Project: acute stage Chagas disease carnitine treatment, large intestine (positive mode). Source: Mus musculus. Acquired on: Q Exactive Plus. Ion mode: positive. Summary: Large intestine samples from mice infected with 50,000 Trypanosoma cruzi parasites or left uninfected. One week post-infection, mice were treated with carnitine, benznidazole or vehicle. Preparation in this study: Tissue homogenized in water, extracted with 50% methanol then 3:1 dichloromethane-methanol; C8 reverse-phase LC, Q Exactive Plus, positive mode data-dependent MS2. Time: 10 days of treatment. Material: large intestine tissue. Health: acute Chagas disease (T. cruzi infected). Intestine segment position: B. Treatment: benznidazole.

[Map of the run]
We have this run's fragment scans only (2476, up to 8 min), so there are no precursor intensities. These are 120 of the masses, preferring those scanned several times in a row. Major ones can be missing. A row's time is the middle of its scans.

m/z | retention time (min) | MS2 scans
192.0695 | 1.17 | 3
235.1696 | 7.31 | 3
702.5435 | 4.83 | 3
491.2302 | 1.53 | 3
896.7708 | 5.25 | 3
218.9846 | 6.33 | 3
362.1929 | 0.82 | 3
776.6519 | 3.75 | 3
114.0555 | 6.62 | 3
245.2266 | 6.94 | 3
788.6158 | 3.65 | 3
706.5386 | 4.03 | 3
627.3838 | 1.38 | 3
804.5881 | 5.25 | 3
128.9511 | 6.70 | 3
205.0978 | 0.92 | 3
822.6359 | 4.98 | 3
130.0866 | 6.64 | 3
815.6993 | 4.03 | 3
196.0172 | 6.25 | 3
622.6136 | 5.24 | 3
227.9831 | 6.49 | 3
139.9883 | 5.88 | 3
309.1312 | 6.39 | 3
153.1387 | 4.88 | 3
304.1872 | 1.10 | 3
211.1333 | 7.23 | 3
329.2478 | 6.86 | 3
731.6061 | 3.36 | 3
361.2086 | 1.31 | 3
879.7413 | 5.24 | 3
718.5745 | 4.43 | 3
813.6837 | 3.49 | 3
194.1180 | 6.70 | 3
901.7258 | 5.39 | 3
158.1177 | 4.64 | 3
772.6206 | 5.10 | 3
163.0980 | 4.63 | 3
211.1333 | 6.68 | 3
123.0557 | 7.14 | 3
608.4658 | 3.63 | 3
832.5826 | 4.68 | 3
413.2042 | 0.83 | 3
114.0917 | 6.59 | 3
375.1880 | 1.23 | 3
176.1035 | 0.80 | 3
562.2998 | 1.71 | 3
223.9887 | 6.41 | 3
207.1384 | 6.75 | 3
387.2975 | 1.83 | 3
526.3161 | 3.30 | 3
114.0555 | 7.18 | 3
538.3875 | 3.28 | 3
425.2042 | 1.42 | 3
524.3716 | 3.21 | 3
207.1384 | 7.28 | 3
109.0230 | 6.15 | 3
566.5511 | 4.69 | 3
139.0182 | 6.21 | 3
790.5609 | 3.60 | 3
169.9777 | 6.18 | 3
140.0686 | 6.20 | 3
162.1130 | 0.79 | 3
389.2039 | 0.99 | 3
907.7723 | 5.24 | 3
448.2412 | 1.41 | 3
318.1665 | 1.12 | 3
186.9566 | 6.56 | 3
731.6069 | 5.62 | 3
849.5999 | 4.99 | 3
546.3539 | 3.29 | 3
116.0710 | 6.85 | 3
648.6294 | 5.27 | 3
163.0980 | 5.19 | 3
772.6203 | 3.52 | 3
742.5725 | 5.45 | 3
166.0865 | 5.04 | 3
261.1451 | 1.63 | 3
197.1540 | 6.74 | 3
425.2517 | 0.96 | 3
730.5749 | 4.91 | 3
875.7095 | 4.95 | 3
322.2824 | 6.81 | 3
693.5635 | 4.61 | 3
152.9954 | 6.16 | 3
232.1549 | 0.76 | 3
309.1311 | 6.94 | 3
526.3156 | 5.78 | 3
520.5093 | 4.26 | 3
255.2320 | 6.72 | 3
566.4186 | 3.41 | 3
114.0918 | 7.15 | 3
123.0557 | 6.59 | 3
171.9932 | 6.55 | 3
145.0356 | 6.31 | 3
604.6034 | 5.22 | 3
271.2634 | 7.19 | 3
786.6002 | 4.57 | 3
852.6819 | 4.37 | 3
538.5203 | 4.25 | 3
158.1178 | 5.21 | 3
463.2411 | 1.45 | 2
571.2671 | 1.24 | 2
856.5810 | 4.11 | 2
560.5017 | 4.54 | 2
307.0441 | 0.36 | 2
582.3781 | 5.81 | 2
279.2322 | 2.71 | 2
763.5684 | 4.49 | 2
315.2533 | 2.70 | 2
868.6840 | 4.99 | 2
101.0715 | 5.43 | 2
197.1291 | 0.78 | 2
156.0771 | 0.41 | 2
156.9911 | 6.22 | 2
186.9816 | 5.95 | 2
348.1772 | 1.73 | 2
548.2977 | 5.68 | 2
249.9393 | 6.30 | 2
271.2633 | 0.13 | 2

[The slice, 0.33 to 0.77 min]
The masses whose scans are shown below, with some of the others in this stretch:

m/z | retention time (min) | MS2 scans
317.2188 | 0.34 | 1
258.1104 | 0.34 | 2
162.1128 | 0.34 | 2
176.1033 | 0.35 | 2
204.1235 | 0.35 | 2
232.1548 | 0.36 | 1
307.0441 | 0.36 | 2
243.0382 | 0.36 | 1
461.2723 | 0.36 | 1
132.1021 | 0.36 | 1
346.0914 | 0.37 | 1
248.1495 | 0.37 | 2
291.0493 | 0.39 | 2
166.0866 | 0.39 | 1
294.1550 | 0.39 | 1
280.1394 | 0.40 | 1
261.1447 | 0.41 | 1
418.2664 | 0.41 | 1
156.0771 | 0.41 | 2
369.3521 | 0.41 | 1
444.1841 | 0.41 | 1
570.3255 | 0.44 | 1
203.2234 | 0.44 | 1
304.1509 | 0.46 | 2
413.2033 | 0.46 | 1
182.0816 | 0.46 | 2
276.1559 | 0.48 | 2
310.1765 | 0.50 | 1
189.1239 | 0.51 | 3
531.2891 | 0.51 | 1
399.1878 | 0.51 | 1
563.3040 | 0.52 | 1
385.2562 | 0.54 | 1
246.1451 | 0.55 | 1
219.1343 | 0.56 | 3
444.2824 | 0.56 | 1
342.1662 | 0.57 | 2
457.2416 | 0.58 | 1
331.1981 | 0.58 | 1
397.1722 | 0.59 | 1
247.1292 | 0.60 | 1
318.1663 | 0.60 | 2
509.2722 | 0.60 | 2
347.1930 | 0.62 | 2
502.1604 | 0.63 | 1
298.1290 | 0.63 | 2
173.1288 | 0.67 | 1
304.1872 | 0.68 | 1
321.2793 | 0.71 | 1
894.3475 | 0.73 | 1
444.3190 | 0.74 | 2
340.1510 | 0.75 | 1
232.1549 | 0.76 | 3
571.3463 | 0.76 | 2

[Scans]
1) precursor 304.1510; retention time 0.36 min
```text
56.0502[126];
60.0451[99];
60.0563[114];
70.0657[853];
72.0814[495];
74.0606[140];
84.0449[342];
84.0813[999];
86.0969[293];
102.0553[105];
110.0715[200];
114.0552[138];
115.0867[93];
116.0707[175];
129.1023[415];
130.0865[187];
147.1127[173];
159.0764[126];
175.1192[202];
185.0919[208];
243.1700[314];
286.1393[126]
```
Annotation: C12H22N3O6+; most likely C12H21N3O6 as [M+H]+. No structure assigned. Estimated probability 0.84.
Peaks: 56.0502 = C3H6N+ | 60.0451 = C2H6NO+ | 70.0657 = C4H8N+ | 72.0814 = C4H10N+ | 74.0606 = C3H8NO+ | 84.0449 = C4H6NO+ | 84.0813 = C5H10N+ | 86.0969 = C5H12N+ | 102.0553 = C4H8NO2+ | 110.0715 = C5H8N3+ (C7H14O6 lost) | 114.0552 = C5H8NO2+ (C7H14N2O4 lost) | 115.0867 = C5H11N2O+ (C7H11NO5 lost) | 116.0707 = C5H10NO2+ (C7H12N2O4 lost) | 129.1023 = C6H13N2O+ (C6H9NO5 lost) | 130.0865 = C6H12NO2+ (C6H10N2O4 lost) | 147.1127 = C6H15N2O2+ (C6H7NO4 lost) | 159.0764 = C6H11N2O3+ (C6H11NO3 lost) | 185.0919 = C8H13N2O3+ (C4H9NO3 lost) | 286.1393 = C12H20N3O5+ (H2O lost)

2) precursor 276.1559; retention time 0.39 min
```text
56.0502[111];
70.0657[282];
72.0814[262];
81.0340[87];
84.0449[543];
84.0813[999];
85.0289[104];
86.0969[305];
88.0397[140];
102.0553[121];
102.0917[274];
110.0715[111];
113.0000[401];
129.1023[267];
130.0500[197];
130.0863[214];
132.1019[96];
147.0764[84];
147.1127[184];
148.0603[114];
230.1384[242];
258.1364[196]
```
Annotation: C11H22N3O5+; most likely C11H21N3O5 as [M+H]+. No structure assigned. Estimated probability 0.77. Class: Carboxylic acids and derivatives.
Chance of each structure for C11H21N3O5 [M+H]+: 0.20 lysylglutamic acid, NCCCCC(N)C(=O)NC(CCC(=O)O)C(=O)O | 0.10 gamma-Glutamyllysine, NCCCCC(NC(=O)CCC(N)C(=O)O)C(=O)O | 0.08 H-Glu-Lys-OH, NCCCCC(NC(=O)C(N)CCC(=O)O)C(=O)O | 0.06 NC(CCCCNC(=O)CCC(N)C(=O)O)C(=O)O | 0.56 none of these
Peaks: 56.0502 = C3H6N+ | 70.0657 = C4H8N+ | 72.0814 = C4H10N+ | 81.0340 = C5H5O+ (C6H17N3O4 lost) | 84.0449 = C4H6NO+ (C7H16N2O4 lost) | 84.0813 = C5H10N+ (C6H12N2O5 lost) | 85.0289 = C4H5O2+ (C7H17N3O3 lost) | 86.0969 = C5H12N+ (C6H10N2O5 lost) | 88.0397 = C3H6NO2+ (C8H16N2O3 lost) | 102.0553 = C4H8NO2+ (C7H14N2O3 lost) | 102.0917 = C5H12NO+ (C6H10N2O4 lost) | 110.0715 = C5H8N3+ (C6H14O5 lost) | 129.1023 = C6H13N2O+ (C5H9NO4 lost) | 130.0500 = C5H8NO3+ (C6H14N2O2 lost) | 130.0863 = C6H12NO2+ (C5H10N2O3 lost) | 132.1019 = C6H14NO2+ (C5H8N2O3 lost) | 147.0764 = C5H11N2O3+ (C6H11NO2 lost) | 147.1127 = C6H15N2O2+ (C5H7NO3 lost) | 148.0603 = C5H10NO4+ (C6H12N2O lost)

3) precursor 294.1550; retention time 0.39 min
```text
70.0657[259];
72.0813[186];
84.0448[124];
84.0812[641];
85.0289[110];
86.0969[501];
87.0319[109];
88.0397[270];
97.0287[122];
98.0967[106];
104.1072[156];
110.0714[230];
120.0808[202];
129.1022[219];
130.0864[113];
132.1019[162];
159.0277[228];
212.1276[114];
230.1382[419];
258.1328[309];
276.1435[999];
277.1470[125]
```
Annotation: C12H24NO7+; most likely C12H23NO7 as [M+H]+. No structure assigned. Estimated probability 0.97.
Peaks: 70.0657 = C4H8N+ | 72.0813 = C4H10N+ | 84.0448 = C4H6NO+ | 84.0812 = C5H10N+ | 85.0289 = C4H5O2+ | 86.0969 = C5H12N+ | 88.0397 = C3H6NO2+ | 97.0287 = C5H5O2+ | 98.0967 = C6H12N+ (C6H12O7 lost) | 104.1072 = C5H14NO+ (C7H10O6 lost) | 120.0808 = C8H10N+ | 130.0864 = C6H12NO2+ (C6H12O5 lost) | 132.1019 = C6H14NO2+ (C6H10O5 lost) | 212.1276 = C11H18NO3+ | 230.1382 = C11H20NO4+ (CH2O2 + H2O lost) | 276.1435 = C12H22NO6+ (H2O lost)

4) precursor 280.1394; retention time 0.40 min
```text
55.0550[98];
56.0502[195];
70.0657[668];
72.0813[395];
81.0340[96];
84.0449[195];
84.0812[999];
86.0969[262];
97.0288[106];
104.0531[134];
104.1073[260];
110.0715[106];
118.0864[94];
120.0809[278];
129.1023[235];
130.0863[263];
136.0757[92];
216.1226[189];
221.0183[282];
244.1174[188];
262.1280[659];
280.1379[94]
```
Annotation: Best formula C11H21NO7 as [M+H]+; not identified further.
Peaks: 55.0550 = C4H7+ | 56.0502 = C3H6N+ | 70.0657 = C4H8N+ | 72.0813 = C4H10N+ | 81.0340 = C5H5O+ | 84.0449 = C4H6NO+ (C7H16O6 lost) | 84.0812 = C5H10N+ (C6H12O7 lost) | 86.0969 = C5H12N+ (C6H10O7 lost) | 97.0288 = C5H5O2+ | 104.1073 = C5H14NO+ (C6H8O6 lost) | 118.0864 = C5H12NO2+ (C6H10O5 lost) | 120.0809 = C8H10N+ | 130.0863 = C6H12NO2+ (C5H10O5 lost) | 136.0757 = C8H10NO+ | 216.1226 = C10H18NO4+ (CH2O2 + H2O lost) | 244.1174 = C11H18NO5+ (2 H2O lost) | 262.1280 = C11H20NO6+ (H2O lost) | 280.1379 = C11H22NO7+ (precursor)

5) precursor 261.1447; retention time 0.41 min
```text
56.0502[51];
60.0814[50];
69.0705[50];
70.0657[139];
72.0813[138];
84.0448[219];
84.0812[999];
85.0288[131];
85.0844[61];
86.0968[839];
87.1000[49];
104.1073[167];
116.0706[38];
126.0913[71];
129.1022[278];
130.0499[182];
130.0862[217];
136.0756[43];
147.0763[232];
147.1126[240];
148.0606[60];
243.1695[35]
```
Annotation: [M+H]+ of C11H20N2O5. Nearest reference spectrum Leu-Glu, CC(C)CC(N)C(=O)NC(CCC(=O)O)C(=O)O; the fit is partial, so an isomer is as likely. Belongs to Organic acids and derivatives / Carboxylic acids and derivatives.
Peaks: 69.0705 = C5H9+ (C6H12N2O5 lost) | 70.0657 = C4H8N+ (C7H13NO5 lost) | 72.0813 = C4H10N+ (C7H11NO5 lost) | 84.0448 = C4H6NO+ (C7H15NO4 lost) | 84.0812 = C5H10N+ (C6H11NO5 lost) | 85.0288 = C4H5O2+ (C7H16N2O3 lost) | 86.0968 = C5H12N+ (C6H9NO5 lost) | 116.0706 = C5H10NO2+ (C6H11NO3 lost) | 129.1022 = C6H13N2O+ (C5H8O4 lost) | 130.0499 = C5H8NO3+ (C6H13NO2 lost) | 130.0862 = C6H12NO2+ (C5H9NO3 lost) | 136.0756 = C8H10NO+ | 147.0763 = C5H11N2O3+ (C6H10O2 lost) | 147.1126 = C6H15N2O2+ (C5H6O3 lost) | 148.0606 = C5H10NO4+ (C6H11NO lost)

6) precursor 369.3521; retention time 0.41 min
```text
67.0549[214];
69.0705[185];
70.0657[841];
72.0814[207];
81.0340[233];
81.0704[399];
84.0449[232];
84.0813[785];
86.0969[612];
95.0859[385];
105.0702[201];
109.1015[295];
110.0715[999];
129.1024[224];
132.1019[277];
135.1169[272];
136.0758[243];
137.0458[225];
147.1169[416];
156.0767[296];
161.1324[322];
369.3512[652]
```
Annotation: Small ions: 161.1324 C12H17+, 156.0767 C6H10N3O2+, 147.1169 C11H15+, 135.1169 C10H15+, 110.0715 C5H8N3+, 109.1015 C8H13+, 105.0702 C8H9+, 95.0859 C7H11+, 86.0969 C5H12N+, 84.0813 C5H10N+, 84.0449 C4H6NO+, 81.0704 C6H9+, 81.0340 C5H5O+, 72.0814 C4H10N+, 70.0657 C4H8N+, 69.0705 C5H9+, 67.0549 C5H7+. Possible markers: 110.0715 (histidine immonium), 86.0969 (leucine or isoleucine immonium), 84.0813 (lysine or pipecolate immonium).

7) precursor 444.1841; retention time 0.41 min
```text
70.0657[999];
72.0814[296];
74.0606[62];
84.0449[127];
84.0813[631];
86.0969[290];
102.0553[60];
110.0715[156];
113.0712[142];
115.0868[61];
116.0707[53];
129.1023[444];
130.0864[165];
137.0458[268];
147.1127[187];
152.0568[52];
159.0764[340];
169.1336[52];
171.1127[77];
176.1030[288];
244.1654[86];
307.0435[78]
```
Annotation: Small ions: 159.0764 C6H11N2O3+, 147.1127 C6H15N2O2+, 116.0707 C5H10NO2+, 115.0868 C5H11N2O+, 113.0712 C5H9N2O+, 110.0715 C5H8N3+, 102.0553 C4H8NO2+, 86.0969 C5H12N+, 84.0813 C5H10N+, 84.0449 C4H6NO+, 74.0606 C3H8NO+, 72.0814 C4H10N+, 70.0657 C4H8N+. Possible markers: 110.0715 (histidine immonium), 86.0969 (leucine or isoleucine immonium), 84.0813 (lysine or pipecolate immonium).

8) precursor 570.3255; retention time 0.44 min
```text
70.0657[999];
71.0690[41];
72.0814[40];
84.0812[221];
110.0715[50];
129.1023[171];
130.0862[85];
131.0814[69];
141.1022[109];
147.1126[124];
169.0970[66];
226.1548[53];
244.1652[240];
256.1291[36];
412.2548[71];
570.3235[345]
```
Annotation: C25H44N7O8+; most likely C25H43N7O8 as [M+H]+. No structure assigned. Estimated probability 0.99. Class: Polypeptides.
Chance of each structure for C25H43N7O8 [M+H]+: 0.17 CC(NC(=O)C(N)CO)C(=O)N1CCCC1C(=O)NC(C)C(=O)N1CCCC1C(=O)NC(CCCCN)C(=O)O (in silico) | 0.83 none of these
Peaks: 70.0657 = C4H8N+ | 72.0814 = C4H10N+ | 84.0812 = C5H10N+ | 110.0715 = C5H8N3+ | 129.1023 = C6H13N2O+ | 130.0862 = C6H12NO2+ | 131.0814 = C5H11N2O2+ | 141.1022 = C7H13N2O+ | 147.1126 = C6H15N2O2+ | 169.0970 = C8H13N2O2+ | 226.1548 = C11H20N3O2+ | 412.2548 = C19H34N5O5+ (C6H10N2O3 lost) | 570.3235 = C25H44N7O8+ (precursor)

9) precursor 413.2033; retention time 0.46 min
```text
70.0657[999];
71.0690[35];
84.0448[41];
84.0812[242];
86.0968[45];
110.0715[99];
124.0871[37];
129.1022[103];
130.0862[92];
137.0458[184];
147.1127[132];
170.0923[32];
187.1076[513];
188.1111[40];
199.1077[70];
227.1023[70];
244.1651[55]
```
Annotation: The ion is C18H29N4O7+. Estimated probability 1.00. Class: Polypeptides. Possibly formed in the source.
Peaks: 70.0657 = C4H8N+ | 84.0448 = C4H6NO+ | 84.0812 = C5H10N+ | 86.0968 = C5H12N+ | 110.0715 = C5H8N3+ | 129.1022 = C6H13N2O+ | 130.0862 = C6H12NO2+ | 147.1127 = C6H15N2O2+ | 187.1076 = C8H15N2O3+ | 199.1077 = C9H15N2O3+ | 227.1023 = C10H15N2O4+ (C8H14N2O3 lost) | 244.1651 = C11H22N3O3+ (C7H7NO4 lost)

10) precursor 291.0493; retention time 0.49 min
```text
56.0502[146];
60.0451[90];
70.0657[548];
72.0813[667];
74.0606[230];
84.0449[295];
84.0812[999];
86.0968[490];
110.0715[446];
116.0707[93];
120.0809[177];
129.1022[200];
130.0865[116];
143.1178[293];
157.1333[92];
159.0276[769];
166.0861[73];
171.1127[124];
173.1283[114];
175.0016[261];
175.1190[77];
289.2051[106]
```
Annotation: C10H12KN4O4+; most likely C10H12N4O4 as [M+K]+. No structure assigned. Another ion of the same compound would help confirm this. Estimated probability 0.73.
Peaks: 56.0502 = C3H6N+ | 60.0451 = C2H6NO+ | 70.0657 = C4H8N+ | 72.0813 = C4H10N+ | 74.0606 = C3H8NO+ | 84.0449 = C4H6NO+ | 84.0812 = C5H10N+ | 110.0715 = C5H8N3+ (C5H4KNO4 lost) | 116.0707 = C5H10NO2+ (C5H2KN3O2 lost) | 120.0809 = C8H10N+ (C2H2KN3O4 lost) | 166.0861 = C9H12NO2+ (CKN3O2 lost) | 175.0016 = C5H4KN4O+ (C5H8O3 lost)

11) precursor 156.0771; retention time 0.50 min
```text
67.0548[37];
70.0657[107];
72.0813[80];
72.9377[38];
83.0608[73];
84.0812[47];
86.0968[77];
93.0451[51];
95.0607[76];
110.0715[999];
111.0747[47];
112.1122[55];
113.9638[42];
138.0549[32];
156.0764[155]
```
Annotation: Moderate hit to histidine, NC(Cc1cnc[nH]1)C(=O)O; C6H9N3O2 as [M+H]+. The formula is firmer than the structure. Compound class: Organic acids and derivatives > Carboxylic acids and derivatives.
Peaks: 83.0608 = C4H7N2+ (C2H3NO2 lost) | 93.0451 = C5H5N2+ (CH5NO2 lost) | 95.0607 = C5H7N2+ (CH3NO2 lost) | 110.0715 = C5H8N3+ (CH2O2 lost) | 156.0764 = C6H10N3O2+ (precursor)

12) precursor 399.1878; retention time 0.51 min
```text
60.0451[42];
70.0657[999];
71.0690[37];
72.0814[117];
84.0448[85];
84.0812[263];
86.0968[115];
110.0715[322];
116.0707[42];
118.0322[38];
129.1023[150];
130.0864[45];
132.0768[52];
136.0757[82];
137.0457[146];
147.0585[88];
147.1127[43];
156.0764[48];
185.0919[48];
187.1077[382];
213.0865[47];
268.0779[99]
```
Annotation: C17H27N4O7+; most likely C17H26N4O7 as [M+H]+. No structure assigned. Estimated probability 0.94.
Peaks: 60.0451 = C2H6NO+ | 70.0657 = C4H8N+ | 72.0814 = C4H10N+ | 84.0448 = C4H6NO+ | 84.0812 = C5H10N+ | 86.0968 = C5H12N+ | 110.0715 = C5H8N3+ | 116.0707 = C5H10NO2+ | 129.1023 = C6H13N2O+ | 130.0864 = C6H12NO2+ | 132.0768 = C4H10N3O2+ | 136.0757 = C8H10NO+ | 147.1127 = C6H15N2O2+ | 156.0764 = C6H10N3O2+ | 185.0919 = C8H13N2O3+ | 187.1077 = C8H15N2O3+ | 213.0865 = C9H13N2O4+ (C8H14N2O3 lost)

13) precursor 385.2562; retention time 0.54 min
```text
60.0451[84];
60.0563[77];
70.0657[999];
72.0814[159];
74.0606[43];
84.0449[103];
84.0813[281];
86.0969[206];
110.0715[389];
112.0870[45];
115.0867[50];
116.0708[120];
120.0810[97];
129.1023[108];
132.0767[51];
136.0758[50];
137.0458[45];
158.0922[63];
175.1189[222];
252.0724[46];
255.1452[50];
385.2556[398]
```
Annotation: C17H33N6O4+; most likely C17H32N6O4 as [M+H]+. No structure assigned. Estimated probability 0.90.
Peaks: 60.0451 = C2H6NO+ | 70.0657 = C4H8N+ | 72.0814 = C4H10N+ | 74.0606 = C3H8NO+ | 84.0449 = C4H6NO+ | 84.0813 = C5H10N+ | 86.0969 = C5H12N+ | 110.0715 = C5H8N3+ | 112.0870 = C5H10N3+ | 115.0867 = C5H11N2O+ | 116.0708 = C5H10NO2+ | 120.0810 = C8H10N+ | 129.1023 = C6H13N2O+ | 132.0767 = C4H10N3O2+ | 136.0758 = C8H10NO+ | 137.0458 = C5H5N4O+ | 158.0922 = C6H12N3O2+ | 175.1189 = C6H15N4O2+ | 255.1452 = C11H19N4O3+ (C6H14N2O lost) | 385.2556 = C17H33N6O4+ (precursor)

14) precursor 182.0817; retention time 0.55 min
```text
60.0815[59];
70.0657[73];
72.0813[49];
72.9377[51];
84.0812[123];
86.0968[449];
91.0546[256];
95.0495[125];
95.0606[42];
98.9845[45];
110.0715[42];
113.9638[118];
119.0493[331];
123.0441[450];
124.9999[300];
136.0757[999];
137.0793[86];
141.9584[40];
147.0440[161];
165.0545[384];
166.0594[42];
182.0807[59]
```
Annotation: The ion is C9H12NO3+. Estimated probability 1.00. Class: Carboxylic acids and derivatives.
Peaks: 70.0657 = C4H8N+ (C5H4O3 lost) | 84.0812 = C5H10N+ (C4H2O3 lost) | 91.0546 = C7H7+ (C2H5NO3 lost) | 95.0495 = C6H7O+ (C3H5NO2 lost) | 119.0493 = C8H7O+ (CH5NO2 lost) | 123.0441 = C7H7O2+ (C2H5NO lost) | 136.0757 = C8H10NO+ (CH2O2 lost) | 147.0440 = C9H7O2+ (H2O + NH3 lost) | 165.0545 = C9H9O3+ (NH3 lost) | 182.0807 = C9H12NO3+ (precursor)

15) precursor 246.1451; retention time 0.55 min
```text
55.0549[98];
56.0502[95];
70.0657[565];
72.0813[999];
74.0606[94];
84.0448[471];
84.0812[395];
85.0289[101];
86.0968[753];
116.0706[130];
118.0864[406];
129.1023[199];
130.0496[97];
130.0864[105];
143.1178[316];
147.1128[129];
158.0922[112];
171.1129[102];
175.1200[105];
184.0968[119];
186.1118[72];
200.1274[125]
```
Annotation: C10H20N3O4+; most likely C10H19N3O4 as [M+H]+. No structure assigned. Estimated probability 0.96. Class: Carboxylic acids and derivatives.
Chance of each structure for C10H19N3O4 [M+H]+: 0.10 Gly-Leu-Gly, CC(C)CC(NC(=O)CN)C(=O)NCC(=O)O | 0.06 Gly-Ile-Gly, CCC(C)C(NC(=O)CN)C(=O)NCC(=O)O | 0.84 none of these
Peaks: 55.0549 = C4H7+ (C6H13N3O4 lost) | 56.0502 = C3H6N+ (C7H14N2O4 lost) | 70.0657 = C4H8N+ (C6H12N2O4 lost) | 72.0813 = C4H10N+ (C6H10N2O4 lost) | 74.0606 = C3H8NO+ (C7H12N2O3 lost) | 84.0448 = C4H6NO+ (C6H14N2O3 lost) | 84.0812 = C5H10N+ (C5H10N2O4 lost) | 85.0289 = C4H5O2+ (C6H15N3O2 lost) | 86.0968 = C5H12N+ (C5H8N2O4 lost) | 116.0706 = C5H10NO2+ (C5H10N2O2 lost) | 118.0864 = C5H12NO2+ (C5H8N2O2 lost) | 129.1023 = C6H13N2O+ (C4H7NO3 lost) | 130.0496 = C5H8NO3+ (C5H12N2O lost) | 130.0864 = C6H12NO2+ (C4H8N2O2 lost) | 143.1178 = C7H15N2O+ (C3H5NO3 lost) | 147.1128 = C6H15N2O2+ (C4H5NO2 lost) | 158.0922 = C6H12N3O2+ (C4H8O2 lost) | 171.1129 = C8H15N2O2+ (C2H5NO2 lost) | 184.0968 = C9H14NO3+ (CH6N2O lost)

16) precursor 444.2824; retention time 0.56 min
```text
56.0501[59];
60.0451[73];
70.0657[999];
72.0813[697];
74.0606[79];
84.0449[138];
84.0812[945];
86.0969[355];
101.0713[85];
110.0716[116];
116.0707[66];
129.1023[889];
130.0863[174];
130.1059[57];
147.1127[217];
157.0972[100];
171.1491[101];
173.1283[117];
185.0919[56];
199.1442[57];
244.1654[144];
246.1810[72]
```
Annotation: C20H38N5O6+; most likely C20H37N5O6 as [M+H]+. No structure assigned. Estimated probability 0.94.
Peaks: 56.0501 = C3H6N+ | 60.0451 = C2H6NO+ | 70.0657 = C4H8N+ | 72.0813 = C4H10N+ | 74.0606 = C3H8NO+ | 84.0449 = C4H6NO+ | 84.0812 = C5H10N+ | 86.0969 = C5H12N+ | 101.0713 = C4H9N2O+ | 110.0716 = C5H8N3+ | 116.0707 = C5H10NO2+ | 129.1023 = C6H13N2O+ | 130.0863 = C6H12NO2+ | 147.1127 = C6H15N2O2+ | 157.0972 = C7H13N2O2+ | 171.1491 = C9H19N2O+ | 173.1283 = C8H17N2O2+ | 185.0919 = C8H13N2O3+ | 199.1442 = C10H19N2O2+ | 244.1654 = C11H22N3O3+ | 246.1810 = C11H24N3O3+ (C9H14N2O3 lost)

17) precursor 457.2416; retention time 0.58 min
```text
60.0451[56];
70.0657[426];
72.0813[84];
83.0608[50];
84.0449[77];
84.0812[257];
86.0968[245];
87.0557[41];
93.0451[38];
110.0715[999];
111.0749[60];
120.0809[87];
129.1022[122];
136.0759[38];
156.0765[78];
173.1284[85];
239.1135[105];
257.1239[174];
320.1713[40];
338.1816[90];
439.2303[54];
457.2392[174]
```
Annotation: C19H33N6O7+; most likely C19H32N6O7 as [M+H]+. No structure assigned. Estimated probability 0.94. Class: Polypeptides.
Chance of each structure for C19H32N6O7 [M+H]+: 0.08 CCC(C)C(NC(=O)C(N)CO)C(=O)NC(Cc1cnc[nH]1)C(=O)NC(C(=O)O)C(C)O (in silico) | 0.03 CC(C)CC(NC(=O)C(N)CO)C(=O)NC(Cc1cnc[nH]1)C(=O)NC(C(=O)O)C(C)O (in silico) | 0.89 none of these
Peaks: 60.0451 = C2H6NO+ | 70.0657 = C4H8N+ | 72.0813 = C4H10N+ | 83.0608 = C4H7N2+ | 84.0449 = C4H6NO+ | 84.0812 = C5H10N+ | 86.0968 = C5H12N+ | 87.0557 = C3H7N2O+ | 110.0715 = C5H8N3+ | 120.0809 = C8H10N+ | 129.1022 = C6H13N2O+ | 156.0765 = C6H10N3O2+ | 173.1284 = C8H17N2O2+ | 257.1239 = C10H17N4O4+ | 338.1816 = C15H24N5O4+ (C4H9NO3 lost) | 439.2303 = C19H31N6O6+ (H2O lost) | 457.2392 = C19H33N6O7+ (precursor)

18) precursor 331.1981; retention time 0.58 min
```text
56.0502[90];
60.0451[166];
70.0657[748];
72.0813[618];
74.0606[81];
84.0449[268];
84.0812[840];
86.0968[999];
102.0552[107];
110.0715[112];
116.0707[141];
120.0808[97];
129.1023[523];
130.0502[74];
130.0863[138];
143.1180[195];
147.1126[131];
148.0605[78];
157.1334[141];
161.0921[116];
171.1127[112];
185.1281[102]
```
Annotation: C14H27N4O5+; most likely C14H26N4O5 as [M+H]+. No structure assigned. Estimated probability 0.97.
Chance of each structure for C14H26N4O5 [M+H]+: 0.16 Leu-Gln-Ala, CC(C)CC(N)C(=O)NC(CCC(N)=O)C(=O)NC(C)C(=O)O | 0.06 Ile-Gln-Ala, CCC(C)C(N)C(=O)NC(CCC(N)=O)C(=O)NC(C)C(=O)O | 0.78 none of these
Peaks: 56.0502 = C3H6N+ | 60.0451 = C2H6NO+ | 70.0657 = C4H8N+ | 72.0813 = C4H10N+ | 74.0606 = C3H8NO+ | 84.0449 = C4H6NO+ | 84.0812 = C5H10N+ | 86.0968 = C5H12N+ | 102.0552 = C4H8NO2+ | 110.0715 = C5H8N3+ | 116.0707 = C5H10NO2+ | 120.0808 = C8H10N+ | 129.1023 = C6H13N2O+ | 130.0502 = C5H8NO3+ | 130.0863 = C6H12NO2+ | 143.1180 = C7H15N2O+ (C7H12N2O4 lost) | 147.1126 = C6H15N2O2+ (C8H12N2O3 lost) | 148.0605 = C5H10NO4+ (C9H17N3O lost) | 157.1334 = C8H17N2O+ (C6H10N2O4 lost) | 161.0921 = C6H13N2O3+ (C8H14N2O2 lost) | 171.1127 = C8H15N2O2+ (C6H12N2O3 lost) | 185.1281 = C9H17N2O2+ (C5H10N2O3 lost)

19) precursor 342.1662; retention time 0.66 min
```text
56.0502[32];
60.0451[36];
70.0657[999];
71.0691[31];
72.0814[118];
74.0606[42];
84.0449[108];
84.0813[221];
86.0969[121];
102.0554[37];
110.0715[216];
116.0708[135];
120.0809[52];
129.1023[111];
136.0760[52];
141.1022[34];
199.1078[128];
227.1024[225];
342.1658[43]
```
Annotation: C15H24N3O6+; most likely C15H23N3O6 as [M+H]+. No structure assigned. Estimated probability 0.98.
Chance of each structure for C15H23N3O6 [M+H]+: 0.07 Glu-Pro-Pro, NC(CCC(=O)O)C(=O)N1CCCC1C(=O)N1CCCC1C(=O)O | 0.06 Pro-Glu-Pro, O=C(O)CCC(NC(=O)C1CCCN1)C(=O)N1CCCC1C(=O)O | 0.87 none of these
Peaks: 70.0657 = C4H8N+ | 72.0814 = C4H10N+ | 74.0606 = C3H8NO+ | 84.0449 = C4H6NO+ | 84.0813 = C5H10N+ | 86.0969 = C5H12N+ | 110.0715 = C5H8N3+ | 116.0708 = C5H10NO2+ | 120.0809 = C8H10N+ | 129.1023 = C6H13N2O+ | 136.0760 = C8H10NO+ | 199.1078 = C9H15N2O3+ (C6H9NO3 lost) | 227.1024 = C10H15N2O4+ (C5H9NO2 lost) | 342.1658 = C15H24N3O6+ (precursor)

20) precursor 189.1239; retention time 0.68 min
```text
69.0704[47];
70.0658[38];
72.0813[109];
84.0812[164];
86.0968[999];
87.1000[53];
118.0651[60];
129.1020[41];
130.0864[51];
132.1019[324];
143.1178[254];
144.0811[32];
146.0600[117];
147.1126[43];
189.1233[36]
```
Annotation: [M+H]+, C8H16N2O3, CCC(C)C(NC(=O)CN)C(=O)O, Gly-Ile [level 2] Regioisomers cannot be ruled out by MS2. (Organic acids and derivatives / Carboxylic acids and derivatives).
Peaks: 69.0704 = C5H9+ (C3H8N2O3 lost) | 70.0658 = C4H8N+ (C4H9NO3 lost) | 72.0813 = C4H10N+ (C4H7NO3 lost) | 84.0812 = C5H10N+ (C3H7NO3 lost) | 86.0968 = C5H12N+ (C3H5NO3 lost) | 129.1020 = C6H13N2O+ (C2H4O2 lost) | 130.0864 = C6H12NO2+ (C2H5NO lost) | 132.1019 = C6H14NO2+ (C2H3NO lost) | 143.1178 = C7H15N2O+ (CH2O2 lost) | 189.1233 = C8H17N2O3+ (precursor)

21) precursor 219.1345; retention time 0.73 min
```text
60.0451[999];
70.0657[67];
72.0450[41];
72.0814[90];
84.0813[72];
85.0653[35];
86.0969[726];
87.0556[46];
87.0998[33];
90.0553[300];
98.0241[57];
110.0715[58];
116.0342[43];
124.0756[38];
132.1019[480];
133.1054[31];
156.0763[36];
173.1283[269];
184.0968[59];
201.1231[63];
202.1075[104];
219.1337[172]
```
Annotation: Tentative: Serylleucine (C9H18N2O4, [M+H]+), CC(C)CC(NC(=O)C(N)CO)C(=O)O, or a close isomer. The spectrum does not separate it from Ser-Ile (CCC(C)C(NC(=O)C(N)CO)C(=O)O). Belongs to Organic acids and derivatives > Carboxylic acids and derivatives.
Peaks: 60.0451 = C2H6NO+ (C7H13NO3 lost) | 70.0657 = C4H8N+ (C5H11NO4 lost) | 72.0814 = C4H10N+ (C5H9NO4 lost) | 86.0969 = C5H12N+ (C4H7NO4 lost) | 87.0556 = C3H7N2O+ (C6H12O3 lost) | 90.0553 = C3H8NO2+ (C6H11NO2 lost) | 132.1019 = C6H14NO2+ (C3H5NO2 lost) | 173.1283 = C8H17N2O2+ (CH2O2 lost) | 184.0968 = C9H14NO3+ (H2O + NH3 lost) | 201.1231 = C9H17N2O3+ (H2O lost) | 202.1075 = C9H16NO4+ (NH3 lost) | 219.1337 = C9H19N2O4+ (precursor)

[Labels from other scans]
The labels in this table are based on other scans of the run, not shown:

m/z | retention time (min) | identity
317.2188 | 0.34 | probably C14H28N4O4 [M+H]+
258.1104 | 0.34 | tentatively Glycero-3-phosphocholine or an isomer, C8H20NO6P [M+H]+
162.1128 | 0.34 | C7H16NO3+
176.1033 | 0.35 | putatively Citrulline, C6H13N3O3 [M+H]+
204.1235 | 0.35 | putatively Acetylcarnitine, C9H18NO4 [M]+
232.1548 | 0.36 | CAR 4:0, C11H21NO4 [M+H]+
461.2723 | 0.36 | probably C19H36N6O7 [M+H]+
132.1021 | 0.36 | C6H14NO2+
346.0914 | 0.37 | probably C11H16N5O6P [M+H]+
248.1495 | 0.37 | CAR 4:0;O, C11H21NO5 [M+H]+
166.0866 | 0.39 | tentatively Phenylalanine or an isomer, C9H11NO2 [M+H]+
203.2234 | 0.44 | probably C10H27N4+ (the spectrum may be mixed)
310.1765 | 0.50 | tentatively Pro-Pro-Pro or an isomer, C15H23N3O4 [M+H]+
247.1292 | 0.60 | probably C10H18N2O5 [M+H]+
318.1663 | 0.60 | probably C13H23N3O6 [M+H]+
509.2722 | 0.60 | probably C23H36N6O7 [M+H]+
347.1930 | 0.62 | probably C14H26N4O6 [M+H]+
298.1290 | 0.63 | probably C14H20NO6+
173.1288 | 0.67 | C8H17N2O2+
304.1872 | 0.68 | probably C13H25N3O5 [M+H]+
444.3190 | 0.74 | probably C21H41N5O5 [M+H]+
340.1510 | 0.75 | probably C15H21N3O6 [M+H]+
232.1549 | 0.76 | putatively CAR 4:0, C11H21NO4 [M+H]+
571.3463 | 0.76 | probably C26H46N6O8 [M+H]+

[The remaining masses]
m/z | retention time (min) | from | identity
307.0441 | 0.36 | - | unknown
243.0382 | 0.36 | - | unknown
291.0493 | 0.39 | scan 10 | probably C10H12N4O4 [M+K]+
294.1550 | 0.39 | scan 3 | probably C12H23NO7 [M+H]+
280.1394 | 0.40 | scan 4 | probably C11H21NO7 [M+H]+
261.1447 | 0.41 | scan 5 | tentatively Leu-Glu or an isomer, C11H20N2O5 [M+H]+
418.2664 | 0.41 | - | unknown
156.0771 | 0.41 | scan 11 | tentatively histidine or an isomer, C6H9N3O2 [M+H]+
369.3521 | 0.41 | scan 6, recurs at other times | unknown (perhaps background, or a peak's tail)
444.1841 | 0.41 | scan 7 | unknown
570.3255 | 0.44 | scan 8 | probably C25H43N7O8 [M+H]+
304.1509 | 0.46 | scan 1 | probably C12H21N3O6 [M+H]+
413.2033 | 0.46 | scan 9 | C18H29N4O7+
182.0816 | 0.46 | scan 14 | C9H12NO3+
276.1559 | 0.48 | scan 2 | probably C11H21N3O5 [M+H]+
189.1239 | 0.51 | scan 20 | putatively Gly-Ile or an isomer, C8H16N2O3 [M+H]+
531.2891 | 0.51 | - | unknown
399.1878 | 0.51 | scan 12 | probably C17H26N4O7 [M+H]+
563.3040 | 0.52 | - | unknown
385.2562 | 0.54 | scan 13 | probably C17H32N6O4 [M+H]+
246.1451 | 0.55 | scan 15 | probably C10H19N3O4 [M+H]+
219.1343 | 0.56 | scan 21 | tentatively Serylleucine or an isomer, C9H18N2O4 [M+H]+
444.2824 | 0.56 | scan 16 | probably C20H37N5O6 [M+H]+
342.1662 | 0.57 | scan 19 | probably C15H23N3O6 [M+H]+
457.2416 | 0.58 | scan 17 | probably C19H32N6O7 [M+H]+
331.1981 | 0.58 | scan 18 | probably C14H26N4O5 [M+H]+
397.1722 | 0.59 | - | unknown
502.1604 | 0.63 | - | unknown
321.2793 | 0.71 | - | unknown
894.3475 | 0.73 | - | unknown